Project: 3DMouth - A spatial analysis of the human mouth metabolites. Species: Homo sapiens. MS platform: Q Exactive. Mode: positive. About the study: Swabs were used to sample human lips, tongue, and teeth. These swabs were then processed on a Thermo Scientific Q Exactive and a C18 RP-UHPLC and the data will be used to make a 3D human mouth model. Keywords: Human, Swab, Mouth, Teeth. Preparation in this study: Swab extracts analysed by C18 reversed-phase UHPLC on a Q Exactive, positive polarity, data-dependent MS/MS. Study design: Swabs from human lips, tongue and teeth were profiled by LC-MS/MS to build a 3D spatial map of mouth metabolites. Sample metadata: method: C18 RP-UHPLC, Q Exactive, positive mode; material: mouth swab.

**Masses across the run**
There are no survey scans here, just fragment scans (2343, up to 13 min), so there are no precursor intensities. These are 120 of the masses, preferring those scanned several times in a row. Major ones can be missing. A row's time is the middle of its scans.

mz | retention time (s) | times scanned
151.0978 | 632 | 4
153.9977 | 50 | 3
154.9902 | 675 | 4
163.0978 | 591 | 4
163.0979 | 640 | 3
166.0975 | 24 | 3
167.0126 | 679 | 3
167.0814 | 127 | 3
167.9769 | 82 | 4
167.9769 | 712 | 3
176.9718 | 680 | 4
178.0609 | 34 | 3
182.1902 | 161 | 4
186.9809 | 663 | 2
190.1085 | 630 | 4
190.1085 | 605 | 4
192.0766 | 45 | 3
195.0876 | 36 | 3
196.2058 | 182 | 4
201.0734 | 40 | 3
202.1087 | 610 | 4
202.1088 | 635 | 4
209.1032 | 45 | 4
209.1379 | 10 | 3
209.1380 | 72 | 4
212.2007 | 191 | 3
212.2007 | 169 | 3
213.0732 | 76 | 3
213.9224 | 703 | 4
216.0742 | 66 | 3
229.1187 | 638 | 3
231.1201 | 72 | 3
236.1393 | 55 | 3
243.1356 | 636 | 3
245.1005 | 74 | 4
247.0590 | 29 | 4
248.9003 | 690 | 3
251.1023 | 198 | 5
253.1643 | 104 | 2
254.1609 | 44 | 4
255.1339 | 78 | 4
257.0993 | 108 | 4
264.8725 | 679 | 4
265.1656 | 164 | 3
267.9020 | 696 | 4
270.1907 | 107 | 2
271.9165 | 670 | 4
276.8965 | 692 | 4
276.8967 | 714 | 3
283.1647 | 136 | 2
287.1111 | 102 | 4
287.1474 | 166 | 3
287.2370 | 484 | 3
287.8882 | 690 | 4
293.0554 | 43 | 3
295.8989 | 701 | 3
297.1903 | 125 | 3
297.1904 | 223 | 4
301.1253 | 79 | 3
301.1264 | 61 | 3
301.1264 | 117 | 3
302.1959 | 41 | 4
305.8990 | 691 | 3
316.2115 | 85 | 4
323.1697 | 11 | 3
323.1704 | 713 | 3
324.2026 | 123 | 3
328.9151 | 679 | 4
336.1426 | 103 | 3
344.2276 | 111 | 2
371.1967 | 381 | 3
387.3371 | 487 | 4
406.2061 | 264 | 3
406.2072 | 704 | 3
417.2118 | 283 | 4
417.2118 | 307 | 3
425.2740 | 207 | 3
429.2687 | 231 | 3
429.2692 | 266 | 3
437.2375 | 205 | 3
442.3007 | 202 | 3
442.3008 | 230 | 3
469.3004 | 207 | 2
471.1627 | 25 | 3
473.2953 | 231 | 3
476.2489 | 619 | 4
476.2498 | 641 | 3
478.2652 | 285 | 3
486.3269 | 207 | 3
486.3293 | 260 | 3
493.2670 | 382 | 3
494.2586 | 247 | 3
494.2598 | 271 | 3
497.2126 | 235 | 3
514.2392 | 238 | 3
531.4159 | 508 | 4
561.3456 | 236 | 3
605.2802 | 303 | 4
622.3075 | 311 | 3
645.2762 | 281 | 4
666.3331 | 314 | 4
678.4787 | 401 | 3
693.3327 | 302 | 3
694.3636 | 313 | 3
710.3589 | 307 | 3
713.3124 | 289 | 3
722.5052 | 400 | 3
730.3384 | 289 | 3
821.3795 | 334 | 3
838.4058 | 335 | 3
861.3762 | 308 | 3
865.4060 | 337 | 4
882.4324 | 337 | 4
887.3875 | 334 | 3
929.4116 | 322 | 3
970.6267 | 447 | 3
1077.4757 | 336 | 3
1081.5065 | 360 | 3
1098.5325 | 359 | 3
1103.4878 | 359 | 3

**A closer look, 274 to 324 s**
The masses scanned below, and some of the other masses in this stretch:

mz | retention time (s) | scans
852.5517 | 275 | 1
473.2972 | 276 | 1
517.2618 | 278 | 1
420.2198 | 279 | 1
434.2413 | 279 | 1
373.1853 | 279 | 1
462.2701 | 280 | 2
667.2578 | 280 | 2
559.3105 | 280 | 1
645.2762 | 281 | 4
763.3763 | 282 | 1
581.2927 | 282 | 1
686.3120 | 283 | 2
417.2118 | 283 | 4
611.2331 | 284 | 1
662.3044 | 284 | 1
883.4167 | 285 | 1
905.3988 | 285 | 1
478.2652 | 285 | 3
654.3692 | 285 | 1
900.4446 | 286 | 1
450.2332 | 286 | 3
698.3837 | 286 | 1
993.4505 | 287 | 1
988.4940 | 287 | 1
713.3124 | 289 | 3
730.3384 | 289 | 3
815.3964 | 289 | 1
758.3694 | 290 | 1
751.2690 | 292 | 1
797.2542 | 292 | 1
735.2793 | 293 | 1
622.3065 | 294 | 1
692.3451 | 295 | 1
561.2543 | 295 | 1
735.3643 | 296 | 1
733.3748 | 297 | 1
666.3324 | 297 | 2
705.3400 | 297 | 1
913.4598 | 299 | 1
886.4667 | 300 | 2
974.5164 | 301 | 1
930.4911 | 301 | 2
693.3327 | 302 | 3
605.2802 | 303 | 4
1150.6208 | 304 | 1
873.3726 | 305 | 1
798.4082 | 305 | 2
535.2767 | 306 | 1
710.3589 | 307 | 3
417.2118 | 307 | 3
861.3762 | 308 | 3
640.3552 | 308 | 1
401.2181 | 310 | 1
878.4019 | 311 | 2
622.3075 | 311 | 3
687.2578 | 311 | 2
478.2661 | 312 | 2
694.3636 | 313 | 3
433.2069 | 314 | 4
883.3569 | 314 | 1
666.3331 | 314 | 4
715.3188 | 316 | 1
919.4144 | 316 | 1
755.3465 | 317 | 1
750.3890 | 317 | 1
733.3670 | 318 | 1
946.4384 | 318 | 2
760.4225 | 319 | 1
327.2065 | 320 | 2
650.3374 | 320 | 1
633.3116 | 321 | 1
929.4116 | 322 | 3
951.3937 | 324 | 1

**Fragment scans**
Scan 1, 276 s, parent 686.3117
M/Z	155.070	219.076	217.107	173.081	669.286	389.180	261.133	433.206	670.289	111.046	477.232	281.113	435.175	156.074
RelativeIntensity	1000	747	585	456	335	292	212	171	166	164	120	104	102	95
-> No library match. Formula: undetermined. Precursor loses NH3 to 669.286. By mass alone: 111.046 C6H7O2+.

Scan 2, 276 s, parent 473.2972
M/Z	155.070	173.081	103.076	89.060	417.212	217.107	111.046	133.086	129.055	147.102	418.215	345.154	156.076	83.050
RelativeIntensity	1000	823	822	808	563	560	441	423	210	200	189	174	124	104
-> Likely formula C21H44O11 ([M+H]+, ion C21H45O11+). (p = 0.84). Likely class: Organooxygen compounds. This scan alone may not settle the call.
Chance of each structure for C21H44O11 [M+H]+:
COCCOCCOCCOCCOCCOCCOCCOCCOCCOCCO, p=0.48
not listed, p=0.52
Peaks:
83.050: C5H7O+
89.060: C4H9O2+
103.076: C5H11O2+
129.055: C6H9O3+
147.102: C7H15O3+
173.081: C8H13O4+
217.107: C10H17O5+

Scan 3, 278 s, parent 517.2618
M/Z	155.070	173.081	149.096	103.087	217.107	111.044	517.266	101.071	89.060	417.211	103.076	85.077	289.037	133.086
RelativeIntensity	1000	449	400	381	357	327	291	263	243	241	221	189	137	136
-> Appears at about the same time as scan 2, and the two masses fit one molecule, C21H44O11, as [M+H]+ there and [M+2Na-H]+ here. From this scan alone: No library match. Formula: undetermined. By mass alone: 103.087 C4H11N2O+, 101.071 C4H9N2O+, 89.060 C4H9O2+, 85.077 C4H9N2+. Commonly read as 89.060 (polyethylene glycol unit), though other structures fit.

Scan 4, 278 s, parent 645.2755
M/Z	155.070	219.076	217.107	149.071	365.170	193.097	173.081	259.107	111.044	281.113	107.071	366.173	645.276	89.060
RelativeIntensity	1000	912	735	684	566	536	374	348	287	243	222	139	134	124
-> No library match. Formula: undetermined. By mass alone: 107.071 C4H11O3+, 89.060 C4H9O2+.

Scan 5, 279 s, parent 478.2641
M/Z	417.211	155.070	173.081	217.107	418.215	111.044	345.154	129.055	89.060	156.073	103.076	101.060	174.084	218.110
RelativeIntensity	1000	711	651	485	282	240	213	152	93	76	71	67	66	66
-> Likely formula C22H36O10 ([M+NH4]+, ion C22H40NO10+). (p = 0.88).
Peaks:
89.060: C4H9O2+
101.060: C5H9O2+
103.076: C5H11O2+
111.044: C6H7O2+
129.055: C6H9O3+
173.081: C8H13O4+
217.107: C10H17O5+
345.154: C16H25O8+
417.211: C20H33O9+ loss of C2H7NO

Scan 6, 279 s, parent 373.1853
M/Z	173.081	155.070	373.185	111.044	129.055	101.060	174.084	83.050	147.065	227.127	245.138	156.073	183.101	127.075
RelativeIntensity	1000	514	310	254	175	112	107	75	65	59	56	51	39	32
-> Likely formula C18H28O8 ([M+H]+, ion C18H29O8+). (p = 0.87).
Chance of each structure for C18H28O8 [M+H]+:
O=C1CCCCC(=O)OCCOC(=O)CCCCC(=O)OCCCCO1 (in silico), p=0.12
O=C1CCCCC(=O)OCCCCOC(=O)CCC(=O)OCCCCO1 (in silico), p=0.03
not listed, p=0.85
Peaks:
83.050: C5H7O+
101.060: C5H9O2+
111.044: C6H7O2+
129.055: C6H9O3+
147.065: C6H11O4+
173.081: C8H13O4+
227.127: C12H19O4+
245.138: C12H21O5+
373.185: precursor

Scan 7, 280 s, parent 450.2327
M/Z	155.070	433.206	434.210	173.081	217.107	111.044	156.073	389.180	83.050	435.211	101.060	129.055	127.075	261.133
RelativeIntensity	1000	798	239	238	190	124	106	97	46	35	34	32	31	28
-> [M+NH4]+ of C20H32O10, probably 1,4,7,14,17,20-hexaoxacyclohexacosane-8,13,21,26-tetrone, O=C1CCCCC(=O)OCCOCCOC(=O)CCCCC(=O)OCCOCCO1. (p = 0.74).
Chance of each structure for C20H32O10 [M+NH4]+:
1,4,7,14,17,20-hexaoxacyclohexacosane-8,13,21,26-tetrone, O=C1CCCCC(=O)OCCOCCOC(=O)CCCCC(=O)OCCOCCO1, p=0.74
not listed, p=0.26
Peaks:
83.050: C5H7O+
111.044: C6H7O2+
173.081: C8H13O4+
217.107: C10H17O5+
389.180: C18H29O9+ loss of C2H7NO
433.206: C20H33O10+ loss of NH3

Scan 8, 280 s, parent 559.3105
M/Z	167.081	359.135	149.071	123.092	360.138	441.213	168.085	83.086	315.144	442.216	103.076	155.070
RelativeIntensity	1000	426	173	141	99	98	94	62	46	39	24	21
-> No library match. Formula: undetermined. By mass alone: 123.092 C7H11N2+, 83.086 C6H11+.

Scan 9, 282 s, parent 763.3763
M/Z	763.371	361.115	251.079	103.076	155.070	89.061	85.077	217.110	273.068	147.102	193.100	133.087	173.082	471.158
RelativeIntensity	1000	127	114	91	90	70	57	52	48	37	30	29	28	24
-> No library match. Formula: undetermined. By mass alone: 89.061 C4H9O2+, 85.077 C4H9N2+. Commonly read as 89.061 (polyethylene glycol unit), though other structures fit.

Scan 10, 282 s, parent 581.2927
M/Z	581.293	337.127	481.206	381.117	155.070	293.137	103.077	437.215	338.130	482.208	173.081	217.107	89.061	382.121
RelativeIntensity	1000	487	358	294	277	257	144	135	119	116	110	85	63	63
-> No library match. Formula: undetermined. By mass alone: 103.077 C5H11O2+, 89.061 C4H9O2+.

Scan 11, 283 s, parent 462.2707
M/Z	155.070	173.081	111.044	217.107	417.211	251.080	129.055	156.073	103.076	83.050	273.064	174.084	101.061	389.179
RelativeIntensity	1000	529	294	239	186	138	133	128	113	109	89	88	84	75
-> Tentative composition C22H40NO9+. This spectrum alone may not be enough to confirm it. (p = 0.64).
Peaks:
83.050: C5H7O+
101.061: C5H9O2+
103.076: C5H11O2+
111.044: C6H7O2+
129.055: C6H9O3+
173.081: C8H13O4+
217.107: C10H17O5+
251.080: C12H13NO5+•
389.179: C18H29O9+ loss of C4H11N
417.211: C20H33O9+ loss of C2H7N

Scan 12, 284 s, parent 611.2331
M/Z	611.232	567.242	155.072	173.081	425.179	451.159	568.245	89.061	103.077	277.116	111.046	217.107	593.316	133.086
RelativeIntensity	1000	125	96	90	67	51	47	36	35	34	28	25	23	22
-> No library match. Candidate ion formulas, none certain: C24H39N2O16+ 0.08. Precursor loses CO2 to 567.242. By mass alone: 111.046 C6H7O2+, 103.077 C5H11O2+, 89.061 C4H9O2+. Commonly read as 89.061 (polyethylene glycol unit), though other structures fit.

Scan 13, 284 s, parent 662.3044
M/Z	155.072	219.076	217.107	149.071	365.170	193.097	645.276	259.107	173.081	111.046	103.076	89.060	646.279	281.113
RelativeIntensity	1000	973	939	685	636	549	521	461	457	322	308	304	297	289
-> Tentative composition C31H44N5O11+. (p = 0.63).
Peaks:
89.060: C4H9O2+
103.076: C5H11O2+
111.046: C6H7O2+
149.071: C8H9N2O+
173.081: C8H13O4+
193.097: C10H13N2O2+
217.107: C10H17O5+
219.076: C11H11N2O3+
259.107: C14H15N2O3+
645.276: C31H41N4O11+ loss of NH3

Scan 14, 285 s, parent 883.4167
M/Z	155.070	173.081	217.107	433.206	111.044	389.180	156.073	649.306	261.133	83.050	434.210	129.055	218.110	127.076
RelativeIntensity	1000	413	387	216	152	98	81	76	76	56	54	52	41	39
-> Tentative composition C40H67O21+. (p = 0.54).
Peaks:
83.050: C5H7O+
111.044: C6H7O2+
129.055: C6H9O3+
173.081: C8H13O4+
217.107: C10H17O5+
261.133: C12H21O6+
389.180: C18H29O9+
433.206: C20H33O10+
649.306: C30H49O15+

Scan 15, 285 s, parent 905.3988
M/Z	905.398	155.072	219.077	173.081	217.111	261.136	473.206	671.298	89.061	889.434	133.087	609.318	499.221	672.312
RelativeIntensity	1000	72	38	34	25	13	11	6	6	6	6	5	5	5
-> Tentative composition C40H66NaO21+. Another ion of the same compound would help confirm this.

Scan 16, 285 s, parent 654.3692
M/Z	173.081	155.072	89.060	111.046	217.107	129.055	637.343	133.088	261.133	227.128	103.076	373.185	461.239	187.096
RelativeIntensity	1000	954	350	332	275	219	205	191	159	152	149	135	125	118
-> Tentative composition C30H56NO14+. (p = 0.67).
Peaks:
89.060: C4H9O2+
103.076: C5H11O2+
129.055: C6H9O3+
173.081: C8H13O4+
187.096: C9H15O4+
217.107: C10H17O5+
227.128: C12H19O4+
261.133: C12H21O6+
373.185: C18H29O8+
461.239: C22H37O10+
637.343: C30H53O14+ loss of NH3

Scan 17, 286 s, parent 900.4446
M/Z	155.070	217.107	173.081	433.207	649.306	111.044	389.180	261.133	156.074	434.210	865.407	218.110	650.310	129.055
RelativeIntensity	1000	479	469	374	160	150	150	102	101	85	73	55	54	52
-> Likely formula C40H66O21 ([M+NH4]+, ion C40H70NO21+). (p = 0.85).
Peaks:
111.044: C6H7O2+
129.055: C6H9O3+
173.081: C8H13O4+
217.107: C10H17O5+
261.133: C12H21O6+
389.180: C18H29O9+
433.207: C20H33O10+
649.306: C30H49O15+
865.407: C40H65O20+ loss of H2O + NH3

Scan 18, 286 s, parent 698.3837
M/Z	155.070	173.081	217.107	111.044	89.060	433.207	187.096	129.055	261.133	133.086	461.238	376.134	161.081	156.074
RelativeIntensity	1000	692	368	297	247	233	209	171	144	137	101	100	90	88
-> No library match. Formula: undetermined. By mass alone: 89.060 C4H9O2+. Commonly read as 89.060 (polyethylene glycol unit), though other structures fit.

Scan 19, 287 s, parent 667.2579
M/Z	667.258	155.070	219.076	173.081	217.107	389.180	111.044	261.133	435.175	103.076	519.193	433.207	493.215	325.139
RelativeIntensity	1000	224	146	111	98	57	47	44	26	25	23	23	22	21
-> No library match. Formula: undetermined.

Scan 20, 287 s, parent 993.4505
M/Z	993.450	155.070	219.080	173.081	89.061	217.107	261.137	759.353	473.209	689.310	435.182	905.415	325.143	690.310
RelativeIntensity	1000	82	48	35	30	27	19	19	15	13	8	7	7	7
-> Likely formula C44H74O23 ([M+Na]+, ion C44H74NaO23+). Another ion of the same compound would help confirm this. (p = 0.73).
Peaks:
89.061: C4H9O2+
173.081: C8H13O4+
217.107: C10H17O5+
689.310: C25H53O21+
759.353: C29H59O22+
993.450: precursor

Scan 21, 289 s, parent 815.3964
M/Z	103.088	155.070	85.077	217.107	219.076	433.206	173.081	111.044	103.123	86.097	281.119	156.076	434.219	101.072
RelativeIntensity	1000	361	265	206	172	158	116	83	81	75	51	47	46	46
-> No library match. Formula: undetermined. By mass alone: 103.123 C5H15N2+, 103.088 C4H11N2O+, 86.097 C5H12N+, 85.077 C4H9N2+.

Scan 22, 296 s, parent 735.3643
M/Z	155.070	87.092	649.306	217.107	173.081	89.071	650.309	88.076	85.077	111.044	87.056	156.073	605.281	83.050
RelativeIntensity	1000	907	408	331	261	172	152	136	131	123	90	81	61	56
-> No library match. Formula: undetermined. By mass alone: 89.071 C3H9N2O+, 88.076 C4H10NO+, 87.092 C4H11N2+, 87.056 C3H7N2O+, 85.077 C4H9N2+.

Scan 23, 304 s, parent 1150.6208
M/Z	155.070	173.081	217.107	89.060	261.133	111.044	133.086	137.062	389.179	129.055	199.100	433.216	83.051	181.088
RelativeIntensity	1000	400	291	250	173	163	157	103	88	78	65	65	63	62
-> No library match. Formula: undetermined. By mass alone: 89.060 C4H9O2+, 83.051 C5H7O+. Commonly read as 89.060 (polyethylene glycol unit), though other structures fit.

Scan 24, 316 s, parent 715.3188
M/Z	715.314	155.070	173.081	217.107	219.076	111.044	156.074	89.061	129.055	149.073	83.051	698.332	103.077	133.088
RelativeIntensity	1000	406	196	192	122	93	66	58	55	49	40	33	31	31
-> Likely formula C32H52O16 ([M+Na]+, ion C32H52NaO16+). Another ion of the same compound would help confirm this. (p = 0.87).
Peaks:
83.051: C5H7O+
111.044: C6H7O2+
129.055: C6H9O3+
173.081: C8H13O4+
217.107: C10H17O5+
715.314: precursor

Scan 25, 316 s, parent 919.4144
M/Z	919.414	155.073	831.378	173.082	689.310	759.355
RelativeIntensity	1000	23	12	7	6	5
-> Tentative composition C41H68NaO21+. Another ion of the same compound would help confirm this.

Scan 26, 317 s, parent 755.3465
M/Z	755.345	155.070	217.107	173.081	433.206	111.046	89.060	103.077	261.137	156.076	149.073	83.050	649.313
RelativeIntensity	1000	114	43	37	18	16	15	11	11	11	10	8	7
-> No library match. Formula: undetermined. By mass alone: 103.077 C5H11O2+, 89.060 C4H9O2+, 83.050 C5H7O+.

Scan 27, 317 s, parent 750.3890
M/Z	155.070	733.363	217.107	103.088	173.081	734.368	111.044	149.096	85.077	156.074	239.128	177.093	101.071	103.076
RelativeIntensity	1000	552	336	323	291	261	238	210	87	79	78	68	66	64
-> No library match. Candidate ion formulas, none certain: C40H56N5O7S+ 0.18; C36H56N5O12+ 0.16. Precursor loses NH3 to 733.363. By mass alone: 103.076 C5H11O2+, 101.071 C4H9N2O+, 85.077 C4H9N2+.

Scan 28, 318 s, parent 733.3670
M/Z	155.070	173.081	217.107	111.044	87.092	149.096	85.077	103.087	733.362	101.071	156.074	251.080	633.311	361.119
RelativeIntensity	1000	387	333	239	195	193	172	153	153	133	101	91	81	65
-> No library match. Formula: undetermined. By mass alone: 103.087 C4H11N2O+, 101.071 C4H9N2O+, 87.092 C4H11N2+, 85.077 C4H9N2+.

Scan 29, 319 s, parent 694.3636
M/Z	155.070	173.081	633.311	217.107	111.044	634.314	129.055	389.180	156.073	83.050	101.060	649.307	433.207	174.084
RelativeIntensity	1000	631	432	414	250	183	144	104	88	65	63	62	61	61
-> Tentative composition C32H56NO15+. (p = 0.53).
Peaks:
83.050: C5H7O+
101.060: C5H9O2+
111.044: C6H7O2+
129.055: C6H9O3+
173.081: C8H13O4+
217.107: C10H17O5+
389.180: C18H29O9+
433.207: C20H33O10+
633.311: C30H49O14+ loss of C2H7NO
649.307: C30H49O15+ loss of C2H7N

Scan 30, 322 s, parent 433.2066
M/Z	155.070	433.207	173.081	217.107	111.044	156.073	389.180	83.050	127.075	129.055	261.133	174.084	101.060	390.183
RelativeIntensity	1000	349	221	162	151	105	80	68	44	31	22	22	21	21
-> Tentatively 1,4,7,14,17,20-hexaoxacyclohexacosane-8,13,21,26-tetrone, O=C1CCCCC(=O)OCCOCCOC(=O)CCCCC(=O)OCCOCCO1 (C20H32O10, [M+H]+). (p = 0.67). Likely class: Carboxylic acids and derivatives.
Chance of each structure for C20H32O10 [M+H]+:
1,4,7,14,17,20-hexaoxacyclohexacosane-8,13,21,26-tetrone, O=C1CCCCC(=O)OCCOCCOC(=O)CCCCC(=O)OCCOCCO1, p=0.67
not listed, p=0.33
Peaks:
83.050: C5H7O+
111.044: C6H7O2+
127.075: C7H11O2+
173.081: C8H13O4+
217.107: C10H17O5+
389.180: C18H29O9+ loss of C2H4O
433.207: precursor

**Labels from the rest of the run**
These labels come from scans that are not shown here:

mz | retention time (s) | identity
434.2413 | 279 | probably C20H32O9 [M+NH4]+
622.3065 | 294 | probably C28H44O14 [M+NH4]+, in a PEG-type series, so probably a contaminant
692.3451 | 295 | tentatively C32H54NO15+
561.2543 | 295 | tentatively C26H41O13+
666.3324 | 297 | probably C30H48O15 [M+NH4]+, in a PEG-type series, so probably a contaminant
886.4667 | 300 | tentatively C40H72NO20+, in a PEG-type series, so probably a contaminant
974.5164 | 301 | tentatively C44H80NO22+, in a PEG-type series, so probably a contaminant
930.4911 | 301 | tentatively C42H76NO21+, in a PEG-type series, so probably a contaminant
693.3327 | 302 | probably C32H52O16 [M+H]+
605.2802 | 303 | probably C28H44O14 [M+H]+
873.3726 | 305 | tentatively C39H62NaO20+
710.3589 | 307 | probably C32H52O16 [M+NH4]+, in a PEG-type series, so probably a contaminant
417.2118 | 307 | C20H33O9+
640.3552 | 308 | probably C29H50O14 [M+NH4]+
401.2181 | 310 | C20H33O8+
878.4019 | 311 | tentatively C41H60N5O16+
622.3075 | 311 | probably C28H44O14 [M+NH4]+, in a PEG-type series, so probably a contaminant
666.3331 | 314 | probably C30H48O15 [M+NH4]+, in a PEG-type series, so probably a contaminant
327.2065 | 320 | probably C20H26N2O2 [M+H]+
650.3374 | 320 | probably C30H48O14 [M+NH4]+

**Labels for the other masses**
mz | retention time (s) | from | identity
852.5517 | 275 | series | probably a PEG-type polymer or detergent, one of a series 44.026 Da apart in neutral mass
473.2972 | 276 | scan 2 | probably C21H44O11 [M+H]+
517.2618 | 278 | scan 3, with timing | probably [M+2Na-H]+ of the molecule that gives 473.2972 (C21H44O11)
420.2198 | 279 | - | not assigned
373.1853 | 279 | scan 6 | probably C18H28O8 [M+H]+
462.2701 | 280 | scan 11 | tentatively C22H40NO9+
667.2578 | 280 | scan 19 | not assigned
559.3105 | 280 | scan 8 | not assigned
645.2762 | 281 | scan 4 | not assigned
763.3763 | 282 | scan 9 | not assigned
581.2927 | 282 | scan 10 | not assigned
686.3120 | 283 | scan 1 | not assigned
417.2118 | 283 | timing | probably [M+H]+ of the molecule that gives 434.2413 (C20H32O9)
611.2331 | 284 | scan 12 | not assigned
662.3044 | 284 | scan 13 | tentatively C31H44N5O11+
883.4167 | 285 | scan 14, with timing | probably [M+H]+ of the molecule that gives 900.4446 (C40H66O21)
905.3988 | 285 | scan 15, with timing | probably [M+Na]+ of the molecule that gives 900.4446 (C40H66O21)
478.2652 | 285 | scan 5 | probably C22H36O10 [M+NH4]+
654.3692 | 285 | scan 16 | tentatively C30H56NO14+
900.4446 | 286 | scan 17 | probably C40H66O21 [M+NH4]+
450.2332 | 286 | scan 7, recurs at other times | likely 1,4,7,14,17,20-hexaoxacyclohexacosane-8,13,21,26-tetrone, C20H32O10 [M+NH4]+, usually a lab contaminant (perhaps background, or a peak's tail)
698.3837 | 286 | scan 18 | not assigned
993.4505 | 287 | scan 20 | probably C44H74O23 [M+Na]+
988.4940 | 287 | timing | probably [M+NH4]+ of the molecule that gives 993.4505 (C44H74O23)
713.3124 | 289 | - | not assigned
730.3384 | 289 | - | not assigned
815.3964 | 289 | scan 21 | not assigned
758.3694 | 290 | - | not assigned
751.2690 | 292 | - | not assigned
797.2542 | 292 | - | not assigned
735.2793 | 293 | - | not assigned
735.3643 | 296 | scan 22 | not assigned
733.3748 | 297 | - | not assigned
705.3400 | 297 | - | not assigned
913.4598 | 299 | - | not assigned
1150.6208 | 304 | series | probably a PEG-type polymer or detergent, one of a series 44.026 Da apart in neutral mass
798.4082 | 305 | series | probably a PEG-type polymer or detergent, one of a series 44.026 Da apart in neutral mass
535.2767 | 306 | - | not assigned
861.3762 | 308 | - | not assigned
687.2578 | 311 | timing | probably [M+K]+ of the molecule that gives 666.3331 (C30H48O15), in a PEG-type series, so probably a contaminant
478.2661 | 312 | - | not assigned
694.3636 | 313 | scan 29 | tentatively C32H56NO15+
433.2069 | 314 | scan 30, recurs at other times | tentatively 1,4,7,14,17,20-hexaoxacyclohexacosane-8,13,21,26-tetrone, C20H32O10 [M+H]+, usually a lab contaminant (perhaps background, or a peak's tail)
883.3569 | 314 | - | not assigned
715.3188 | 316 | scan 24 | probably C32H52O16 [M+Na]+
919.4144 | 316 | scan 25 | tentatively C41H68NaO21+
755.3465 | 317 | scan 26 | not assigned
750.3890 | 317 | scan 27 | not assigned
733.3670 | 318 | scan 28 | not assigned
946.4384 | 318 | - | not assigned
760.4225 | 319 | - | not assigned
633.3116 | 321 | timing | probably [M+H]+ of the molecule that gives 650.3374 (C30H48O14)
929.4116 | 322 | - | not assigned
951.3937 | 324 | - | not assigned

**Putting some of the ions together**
- At 276 s, 2 masses probably come from one molecule, C21H44O11: 473.2972 [M+H]+ and 517.2618 [M+2Na-H]+.
- At 279 s, 2 masses probably come from one molecule, C20H32O9: 434.2413 [M+NH4]+ and 417.2118 [M+H]+.
- At 286 s, 3 masses probably come from one molecule, C40H66O21: 900.4446 [M+NH4]+, 883.4167 [M+H]+ and 905.3988 [M+Na]+.
- At 287 s, 2 masses probably come from one molecule, C44H74O23: 993.4505 [M+Na]+ and 988.4940 [M+NH4]+.
- At 314 s, 2 masses probably come from one molecule, C30H48O15, in a PEG-type series, so probably a contaminant: 666.3331 [M+NH4]+ and 687.2578 [M+K]+.
- At 320 s, 2 masses probably come from one molecule, C30H48O14: 650.3374 [M+NH4]+ and 633.3116 [M+H]+.